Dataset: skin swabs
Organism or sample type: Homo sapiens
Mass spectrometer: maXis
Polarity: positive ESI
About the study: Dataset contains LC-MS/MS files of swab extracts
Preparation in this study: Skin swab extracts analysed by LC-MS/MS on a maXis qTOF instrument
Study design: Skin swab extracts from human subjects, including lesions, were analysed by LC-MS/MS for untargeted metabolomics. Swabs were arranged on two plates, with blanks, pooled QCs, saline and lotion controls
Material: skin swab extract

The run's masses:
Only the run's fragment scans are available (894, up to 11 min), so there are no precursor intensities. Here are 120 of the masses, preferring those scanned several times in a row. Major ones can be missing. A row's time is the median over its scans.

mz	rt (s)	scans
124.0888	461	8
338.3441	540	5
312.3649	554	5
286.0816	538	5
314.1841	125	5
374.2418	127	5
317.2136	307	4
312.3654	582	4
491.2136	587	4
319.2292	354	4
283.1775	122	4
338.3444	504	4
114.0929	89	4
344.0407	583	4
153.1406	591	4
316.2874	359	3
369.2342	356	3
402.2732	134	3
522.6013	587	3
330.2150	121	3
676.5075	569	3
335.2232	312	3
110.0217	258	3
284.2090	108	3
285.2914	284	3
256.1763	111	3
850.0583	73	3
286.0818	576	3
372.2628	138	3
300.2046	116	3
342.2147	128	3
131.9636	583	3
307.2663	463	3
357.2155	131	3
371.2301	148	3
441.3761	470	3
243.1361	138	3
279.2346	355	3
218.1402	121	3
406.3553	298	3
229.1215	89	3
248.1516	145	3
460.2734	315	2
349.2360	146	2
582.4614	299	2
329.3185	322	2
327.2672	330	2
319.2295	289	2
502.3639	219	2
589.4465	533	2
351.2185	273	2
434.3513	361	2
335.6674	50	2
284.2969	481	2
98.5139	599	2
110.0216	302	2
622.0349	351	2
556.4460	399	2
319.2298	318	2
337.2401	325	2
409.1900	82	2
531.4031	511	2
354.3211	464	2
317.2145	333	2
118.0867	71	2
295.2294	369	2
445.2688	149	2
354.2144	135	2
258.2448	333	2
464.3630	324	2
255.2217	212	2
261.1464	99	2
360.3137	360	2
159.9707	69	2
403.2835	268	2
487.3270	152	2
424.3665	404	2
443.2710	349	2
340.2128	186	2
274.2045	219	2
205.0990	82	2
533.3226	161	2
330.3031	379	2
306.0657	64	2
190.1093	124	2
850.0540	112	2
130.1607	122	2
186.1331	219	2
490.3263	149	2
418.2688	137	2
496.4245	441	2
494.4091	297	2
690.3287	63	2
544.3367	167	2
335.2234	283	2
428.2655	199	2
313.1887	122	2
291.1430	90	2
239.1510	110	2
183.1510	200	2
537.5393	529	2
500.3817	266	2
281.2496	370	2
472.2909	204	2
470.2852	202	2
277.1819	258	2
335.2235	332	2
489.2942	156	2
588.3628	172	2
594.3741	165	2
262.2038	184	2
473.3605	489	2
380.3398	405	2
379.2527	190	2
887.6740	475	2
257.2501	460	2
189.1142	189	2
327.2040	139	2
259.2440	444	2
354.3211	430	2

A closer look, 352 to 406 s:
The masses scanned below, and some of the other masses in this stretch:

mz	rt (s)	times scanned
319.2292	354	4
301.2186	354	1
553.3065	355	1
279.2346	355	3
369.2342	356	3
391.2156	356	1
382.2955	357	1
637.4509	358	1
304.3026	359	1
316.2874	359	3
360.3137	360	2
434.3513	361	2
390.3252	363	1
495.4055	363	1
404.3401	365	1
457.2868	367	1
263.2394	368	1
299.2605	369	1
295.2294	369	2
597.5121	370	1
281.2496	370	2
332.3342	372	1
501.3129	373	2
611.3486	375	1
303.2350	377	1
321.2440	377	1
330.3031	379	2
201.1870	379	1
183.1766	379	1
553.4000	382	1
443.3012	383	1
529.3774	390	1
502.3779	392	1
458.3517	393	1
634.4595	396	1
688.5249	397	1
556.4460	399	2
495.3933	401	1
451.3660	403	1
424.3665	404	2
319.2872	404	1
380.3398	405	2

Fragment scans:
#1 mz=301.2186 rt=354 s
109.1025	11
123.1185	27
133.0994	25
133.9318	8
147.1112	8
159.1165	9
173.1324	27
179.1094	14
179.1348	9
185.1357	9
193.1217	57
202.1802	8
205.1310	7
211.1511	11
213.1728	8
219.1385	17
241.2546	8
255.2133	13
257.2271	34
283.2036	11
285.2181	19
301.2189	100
Tentative composition C20H29O2+. Estimated probability 0.84.
Assigned peaks:
- 109.1025 = C8H13+
- 123.1185 = C9H15+
- 133.0994 = C10H13+
- 159.1165 = C12H15+
- 173.1324 = C13H17+
- 193.1217 = C12H17O2+
- 219.1385 = C14H19O2+ (loss of C6H10)
- 255.2133 = C19H27+ (loss of CH2O2)
- 257.2271 = C19H29+ (loss of CO2)
- 283.2036 = C20H27O+ (loss of H2O)
- 301.2189 = C20H29O2+ (precursor)

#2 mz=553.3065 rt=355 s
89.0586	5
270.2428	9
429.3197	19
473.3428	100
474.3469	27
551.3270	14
Tentatively CCCCCCCCCCCCOCCOCCOCCOCCOCCOCCOS(=O)(=O)O or a related isomer (C24H50O10S, [M+Na]+). Estimated probability 0.56. Class: Organic sulfuric acids and derivatives. A better scan would help confirm this.
Assigned peaks:
- 89.0586 = C4H9O2+
- 429.3197 = C22H46NaO6+
- 473.3428 = C24H50NaO7+ (loss of SO3)

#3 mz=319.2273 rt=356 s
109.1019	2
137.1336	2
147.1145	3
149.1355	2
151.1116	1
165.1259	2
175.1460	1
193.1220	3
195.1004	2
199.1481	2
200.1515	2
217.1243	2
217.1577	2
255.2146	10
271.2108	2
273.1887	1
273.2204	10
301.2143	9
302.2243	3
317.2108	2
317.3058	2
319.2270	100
Ion formula C20H31O3+; adduct and structure open. Estimated probability 1.00.
Structure candidates for C20H30O3 [M+H]+, most likely first:
- Steviol, C=C1CC23CCC4C(C)(C(=O)O)CCCC4(C)C2CCC1(O)C3 0.17
- other 0.83
Assigned peaks:
- 109.1019 = C8H13+
- 137.1336 = C10H17+
- 151.1116 = C10H15O+
- 165.1259 = C11H17O+
- 175.1460 = C13H19+
- 193.1220 = C12H17O2+
- 195.1004 = C11H15O3+
- 199.1481 = C15H19+
- 217.1243 = C14H17O2+
- 217.1577 = C15H21O+
- 273.2204 = C19H29O+ (loss of CH2O2)
- 301.2143 = C20H29O2+ (loss of H2O)
- 319.2270 = C20H31O3+ (precursor)

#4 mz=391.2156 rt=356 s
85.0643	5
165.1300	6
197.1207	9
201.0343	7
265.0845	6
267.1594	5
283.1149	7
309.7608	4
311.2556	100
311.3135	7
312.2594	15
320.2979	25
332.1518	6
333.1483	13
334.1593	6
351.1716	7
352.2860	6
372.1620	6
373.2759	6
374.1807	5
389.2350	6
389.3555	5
Tentative composition C17H36NaO6S+. A better scan would help confirm this. Estimated probability 0.69.
Structure candidates for C17H36O6S [M+Na]+, most likely first:
- 2-(2-tridecoxyethoxy)ethyl hydrogen sulfate, CCCCCCCCCCCCCOCCOCCOS(=O)(=O)O 0.26
- other 0.74
Assigned peaks:
- 85.0643 = C5H9O+
- 311.2556 = C17H36NaO3+ (loss of SO3)

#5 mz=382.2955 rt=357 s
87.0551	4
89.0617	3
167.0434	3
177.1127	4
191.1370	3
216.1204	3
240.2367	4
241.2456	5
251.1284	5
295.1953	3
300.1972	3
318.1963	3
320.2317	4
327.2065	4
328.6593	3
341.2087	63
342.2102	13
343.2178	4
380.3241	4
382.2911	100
Tentative composition C20H41NNaO4+. Another ion of the same compound would help confirm this.

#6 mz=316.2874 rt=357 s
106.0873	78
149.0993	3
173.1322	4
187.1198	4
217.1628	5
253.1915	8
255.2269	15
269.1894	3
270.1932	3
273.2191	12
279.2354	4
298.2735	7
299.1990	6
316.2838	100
Tentative composition C18H38NO3+. Estimated probability 0.57.
Structure candidates for C18H37NO3 [M+H]+, most likely first:
- N,N-bis(2-hydroxyethyl)tetradecanamide, CCCCCCCCCCCCCC(=O)N(CCO)CCO 0.22
- other 0.78
Assigned peaks:
- 106.0873 = C4H12NO2+
- 173.1322 = C13H17+
- 298.2735 = C18H36NO2+ (loss of H2O)
- 316.2838 = C18H38NO3+ (precursor)

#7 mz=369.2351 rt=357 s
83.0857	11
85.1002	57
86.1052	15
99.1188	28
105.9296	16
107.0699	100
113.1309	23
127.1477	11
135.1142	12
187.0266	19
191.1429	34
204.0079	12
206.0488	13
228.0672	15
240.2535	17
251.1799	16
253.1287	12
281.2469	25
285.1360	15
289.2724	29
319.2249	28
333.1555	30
By mass alone: 127.1477 C9H19+, 113.1309 C8H17+, 107.0699 C4H11O3+, 85.1002 C6H13+, 83.0857 C6H11+. Formula: undetermined. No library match.

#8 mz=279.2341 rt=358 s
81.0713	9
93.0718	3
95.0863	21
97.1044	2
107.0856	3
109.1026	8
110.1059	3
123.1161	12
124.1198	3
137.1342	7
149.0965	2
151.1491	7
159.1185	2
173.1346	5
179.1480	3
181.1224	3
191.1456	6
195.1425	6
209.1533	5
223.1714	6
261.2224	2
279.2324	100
Ion formula C18H31O2+; adduct and structure open. Estimated probability 1.00. Class: Fatty Acyls.
Assigned peaks:
- 81.0713 = C6H9+
- 95.0863 = C7H11+
- 107.0856 = C8H11+
- 109.1026 = C8H13+
- 123.1161 = C9H15+
- 149.0965 = C10H13O+
- 151.1491 = C11H19+
- 181.1224 = C11H17O2+ (loss of C7H14)
- 209.1533 = C13H21O2+ (loss of C5H10)
- 223.1714 = C14H23O2+ (loss of C4H8)
- 261.2224 = C18H29O+ (loss of H2O)
- 279.2324 = C18H31O2+ (precursor)

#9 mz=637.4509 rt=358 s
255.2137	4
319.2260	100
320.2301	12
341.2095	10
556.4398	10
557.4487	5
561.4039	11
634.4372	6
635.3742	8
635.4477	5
Tentative composition C40H61O6+. Estimated probability 0.80.
Assigned peaks:
- 319.2260 = C20H31O3+
- 341.2095 = C22H29O3+

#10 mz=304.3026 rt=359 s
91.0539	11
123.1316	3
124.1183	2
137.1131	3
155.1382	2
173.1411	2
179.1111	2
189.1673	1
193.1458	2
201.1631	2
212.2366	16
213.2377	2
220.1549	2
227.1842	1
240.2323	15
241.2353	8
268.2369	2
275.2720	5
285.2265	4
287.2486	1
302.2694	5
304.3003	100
Tentatively Benzododecinium, CCCCCCCCCCCC[N+](C)(C)Cc1ccccc1 or a related isomer (C21H38N, [M]+).

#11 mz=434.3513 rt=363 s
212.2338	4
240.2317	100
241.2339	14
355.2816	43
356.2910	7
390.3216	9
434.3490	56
Ion C23H48NO6+, likely [M+H]+ of C23H47NO6; structure open. A better scan would help confirm this. Estimated probability 0.71.
Structure candidates for C23H47NO6 [M+H]+, most likely first:
- CCCCCCCCCCCCN(C=O)CCOCCOCCOCCOCCO (in silico) 0.15
- other 0.85
Assigned peaks:
- 240.2317 = C15H30NO+
- 355.2816 = C21H39O4+
- 390.3216 = C21H44NO5+ (loss of C2H4O)
- 434.3490 = C23H48NO6+ (precursor)

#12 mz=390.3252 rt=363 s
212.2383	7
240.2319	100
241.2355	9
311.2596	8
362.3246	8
Ion C21H44NO5+, likely [M+H]+ of C21H43NO5; structure open. A better scan would help confirm this. Estimated probability 0.71.
Structure candidates for C21H43NO5 [M+H]+, most likely first:
- CCCCCCCCCCCCN(C=O)CCOCCOCCOCCO (in silico) 0.14
- other 0.86
Assigned peaks:
- 212.2383 = C14H30N+
- 240.2319 = C15H30NO+
- 311.2596 = C19H35O3+
- 362.3246 = C20H44NO4+ (loss of CO)

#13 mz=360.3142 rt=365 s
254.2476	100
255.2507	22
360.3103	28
Ion C20H42NO4+, likely [M+H]+ of C20H41NO4; structure open. A better scan would help confirm this. Estimated probability 0.74.
Structure candidates for C20H41NO4 [M+H]+, most likely first:
- CCCCCCCCCCCCCC(=O)NCCOCCOCCO (in silico) 0.12
- other 0.88
Assigned peaks:
- 254.2476 = C16H32NO+
- 360.3103 = C20H42NO4+ (precursor)

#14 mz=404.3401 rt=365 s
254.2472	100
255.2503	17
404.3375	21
Ion C22H46NO5+, likely [M+H]+ of C22H45NO5; structure open. A better scan would help confirm this. Estimated probability 0.81.
Structure candidates for C22H45NO5 [M+H]+, most likely first:
- CCCCCCCCCCCCCC(=O)NCCOCCOCCOCCO (in silico) 0.17
- other 0.83
Assigned peaks:
- 254.2472 = C16H32NO+
- 404.3375 = C22H46NO5+ (precursor)

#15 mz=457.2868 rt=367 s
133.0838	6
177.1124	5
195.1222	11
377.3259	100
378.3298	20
Tentatively CCCCCCCCCCCCCOCCOCCOCCOCCOS(=O)(=O)O or a related isomer (C21H44O8S, [M+H]+). Estimated probability 0.61. Class: Organic sulfuric acids and derivatives.
Assigned peaks:
- 177.1124 = C8H17O4+
- 377.3259 = C21H45O5+ (loss of SO3)

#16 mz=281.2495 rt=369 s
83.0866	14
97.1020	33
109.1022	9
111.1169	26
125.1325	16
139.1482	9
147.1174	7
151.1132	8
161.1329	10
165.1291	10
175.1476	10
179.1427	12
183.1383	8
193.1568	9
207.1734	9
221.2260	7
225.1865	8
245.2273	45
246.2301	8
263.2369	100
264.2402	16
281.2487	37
Ion formula C18H33O2+; adduct and structure open. Estimated probability 1.00.
Assigned peaks:
- 83.0866 = C6H11+
- 97.1020 = C7H13+
- 109.1022 = C8H13+
- 111.1169 = C8H15+
- 125.1325 = C9H17+
- 139.1482 = C10H19+
- 147.1174 = C11H15+
- 151.1132 = C10H15O+
- 165.1291 = C11H17O+
- 179.1427 = C12H19O+
- 183.1383 = C11H19O2+ (loss of C7H14)
- 193.1568 = C13H21O+ (loss of C5H12O)
- 207.1734 = C14H23O+ (loss of C4H10O)
- 221.2260 = C16H29+ (loss of C2H4O2)
- 225.1865 = C14H25O2+ (loss of C4H8)
- 245.2273 = C18H29+ (loss of 2 H2O)
- 263.2369 = C18H31O+ (loss of H2O)
- 281.2487 = C18H33O2+ (precursor)

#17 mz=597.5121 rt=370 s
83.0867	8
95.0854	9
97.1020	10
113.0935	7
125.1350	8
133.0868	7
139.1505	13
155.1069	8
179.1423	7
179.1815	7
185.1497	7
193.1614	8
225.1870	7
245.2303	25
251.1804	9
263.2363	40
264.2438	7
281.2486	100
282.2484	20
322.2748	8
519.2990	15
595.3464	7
Tentative composition C36H69O6+. A better scan would help confirm this. Estimated probability 0.90.
Assigned peaks:
- 83.0867 = C6H11+
- 95.0854 = C7H11+
- 97.1020 = C7H13+
- 155.1069 = C9H15O2+
- 179.1423 = C12H19O+
- 225.1870 = C14H25O2+
- 251.1804 = C19H23+
- 263.2363 = C18H31O+
- 281.2486 = C18H33O2+

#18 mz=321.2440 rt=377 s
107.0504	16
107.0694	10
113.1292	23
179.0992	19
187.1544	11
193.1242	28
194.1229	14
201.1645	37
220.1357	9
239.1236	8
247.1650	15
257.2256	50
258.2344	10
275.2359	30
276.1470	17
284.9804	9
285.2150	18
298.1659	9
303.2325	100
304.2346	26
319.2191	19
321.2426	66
Ion formula C20H33O3+; adduct and structure open. Estimated probability 0.92.
Assigned peaks:
- 107.0504 = C7H7O+
- 107.0694 = C4H11O3+
- 193.1242 = C12H17O2+
- 201.1645 = C15H21+
- 257.2256 = C19H29+ (loss of CH2O2 + H2O)
- 275.2359 = C19H31O+ (loss of CH2O2)
- 303.2325 = C20H31O2+ (loss of H2O)
- 321.2426 = C20H33O3+ (precursor)

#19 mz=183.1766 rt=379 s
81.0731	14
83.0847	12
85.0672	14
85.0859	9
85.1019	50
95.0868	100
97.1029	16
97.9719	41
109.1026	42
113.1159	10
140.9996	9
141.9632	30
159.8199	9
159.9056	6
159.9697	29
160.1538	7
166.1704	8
By mass alone: 109.1026 C8H13+, 97.1029 C7H13+, 95.0868 C7H11+, 85.1019 C6H13+. Formula: undetermined. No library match.

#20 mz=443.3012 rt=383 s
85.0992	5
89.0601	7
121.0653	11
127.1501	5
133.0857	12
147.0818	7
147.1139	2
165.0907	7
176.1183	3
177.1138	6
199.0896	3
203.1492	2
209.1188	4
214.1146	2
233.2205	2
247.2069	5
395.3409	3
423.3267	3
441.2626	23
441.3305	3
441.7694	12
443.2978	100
Ion C24H43O7+, likely [M+H]+ of C24H42O7; structure open. Estimated probability 0.74.
Structure candidates for C24H42O7 [M+H]+, most likely first:
- CCCCCCc1ccc(OCCOCCOCCOCCOCCOCCO)cc1 0.39
- CCCCCCOCCOCCOCCOCCOCCOCCOc1ccccc1 0.11
- CCCCCCCCc1ccc(OC(O)COCCOCCOCCOCCO)cc1 0.07
- other 0.43
Assigned peaks:
- 85.0992 = C6H13+
- 121.0653 = C8H9O+
- 147.0818 = C10H11O+
- 165.0907 = C10H13O2+
- 209.1188 = C12H17O3+
- 247.2069 = C17H27O+
- 443.2978 = C24H43O7+ (precursor)

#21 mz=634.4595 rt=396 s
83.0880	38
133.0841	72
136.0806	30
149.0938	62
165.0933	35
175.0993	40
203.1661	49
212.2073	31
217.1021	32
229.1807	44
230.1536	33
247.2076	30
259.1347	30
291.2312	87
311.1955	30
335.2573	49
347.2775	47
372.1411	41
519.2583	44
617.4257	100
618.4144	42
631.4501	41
Tentative composition C33H64NO10+. A better scan would help confirm this. Estimated probability 0.80.
Assigned peaks:
- 133.0841 = C6H13O3+
- 217.1021 = C17H13+
- 229.1807 = C13H25O3+
- 230.1536 = C15H20NO+
- 247.2076 = C17H27O+
- 291.2312 = C19H31O2+
- 335.2573 = C21H35O3+
- 347.2775 = C19H39O5+
- 617.4257 = C33H61O10+ (loss of NH3)
- 618.4144 = C32H60NO10+ (loss of CH4)

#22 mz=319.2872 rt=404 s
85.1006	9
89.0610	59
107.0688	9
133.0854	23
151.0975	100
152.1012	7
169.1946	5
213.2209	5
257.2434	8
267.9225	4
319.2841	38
Tentative: Triethylene Glycol Monododecyl Ether (C18H38O4, [M+H]+), CCCCCCCCCCCCOCCOCCOCCO, or a close isomer. Chain isomers are possible.
Assigned peaks:
- 85.1006 = C6H13+
- 107.0688 = C4H11O3+
- 151.0975 = C6H15O4+
- 319.2841 = C18H39O4+ (precursor)

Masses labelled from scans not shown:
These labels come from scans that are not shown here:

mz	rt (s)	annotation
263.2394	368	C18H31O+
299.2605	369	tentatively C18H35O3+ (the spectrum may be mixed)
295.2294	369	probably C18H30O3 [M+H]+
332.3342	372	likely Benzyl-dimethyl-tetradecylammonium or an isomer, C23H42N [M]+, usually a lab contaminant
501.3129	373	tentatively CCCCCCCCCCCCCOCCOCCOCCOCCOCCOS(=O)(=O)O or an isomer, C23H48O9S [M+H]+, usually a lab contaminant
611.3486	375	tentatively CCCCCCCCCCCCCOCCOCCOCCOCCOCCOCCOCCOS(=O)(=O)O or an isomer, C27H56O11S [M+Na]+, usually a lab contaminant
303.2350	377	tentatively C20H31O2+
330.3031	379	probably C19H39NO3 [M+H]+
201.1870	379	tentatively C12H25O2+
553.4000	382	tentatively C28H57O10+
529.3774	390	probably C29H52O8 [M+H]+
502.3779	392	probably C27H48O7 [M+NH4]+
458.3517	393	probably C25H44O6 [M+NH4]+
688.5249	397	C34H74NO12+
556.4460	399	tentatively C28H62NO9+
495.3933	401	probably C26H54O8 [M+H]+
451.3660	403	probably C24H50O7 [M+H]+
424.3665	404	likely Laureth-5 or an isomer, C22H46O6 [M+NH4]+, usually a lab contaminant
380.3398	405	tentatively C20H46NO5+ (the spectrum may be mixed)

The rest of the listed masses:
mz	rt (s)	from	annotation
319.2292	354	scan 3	C20H31O3+
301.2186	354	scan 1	tentatively C20H29O2+
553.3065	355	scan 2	tentatively CCCCCCCCCCCCOCCOCCOCCOCCOCCOCCOS(=O)(=O)O or an isomer, C24H50O10S [M+Na]+, usually a lab contaminant
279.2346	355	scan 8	C18H31O2+
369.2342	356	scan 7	unassigned
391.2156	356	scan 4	tentatively C17H36NaO6S+
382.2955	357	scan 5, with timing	probably [M+Na]+ of the molecule that gives 360.3137 (C20H41NO4)
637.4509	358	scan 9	tentatively C40H61O6+
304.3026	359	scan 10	tentatively Benzododecinium or an isomer, C21H38N [M]+, usually a lab contaminant
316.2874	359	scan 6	tentatively C18H38NO3+
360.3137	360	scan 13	probably C20H41NO4 [M+H]+
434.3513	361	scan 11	probably C23H47NO6 [M+H]+
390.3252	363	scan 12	probably C21H43NO5 [M+H]+
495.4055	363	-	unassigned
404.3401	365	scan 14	probably C22H45NO5 [M+H]+
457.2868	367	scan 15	tentatively CCCCCCCCCCCCCOCCOCCOCCOCCOS(=O)(=O)O or an isomer, C21H44O8S [M+H]+, usually a lab contaminant
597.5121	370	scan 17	tentatively C36H69O6+
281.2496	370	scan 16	C18H33O2+
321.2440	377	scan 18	C20H33O3+
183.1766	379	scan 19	unassigned
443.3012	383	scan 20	probably C24H42O7 [M+H]+
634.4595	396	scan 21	tentatively C33H64NO10+
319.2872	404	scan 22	tentatively Triethylene Glycol Monododecyl Ether or an isomer, C18H38O4 [M+H]+, usually a lab contaminant

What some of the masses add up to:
- At 360 s, 2 masses probably come from one molecule, C20H41NO4: 360.3137 [M+H]+ and 382.2955 [M+Na]+.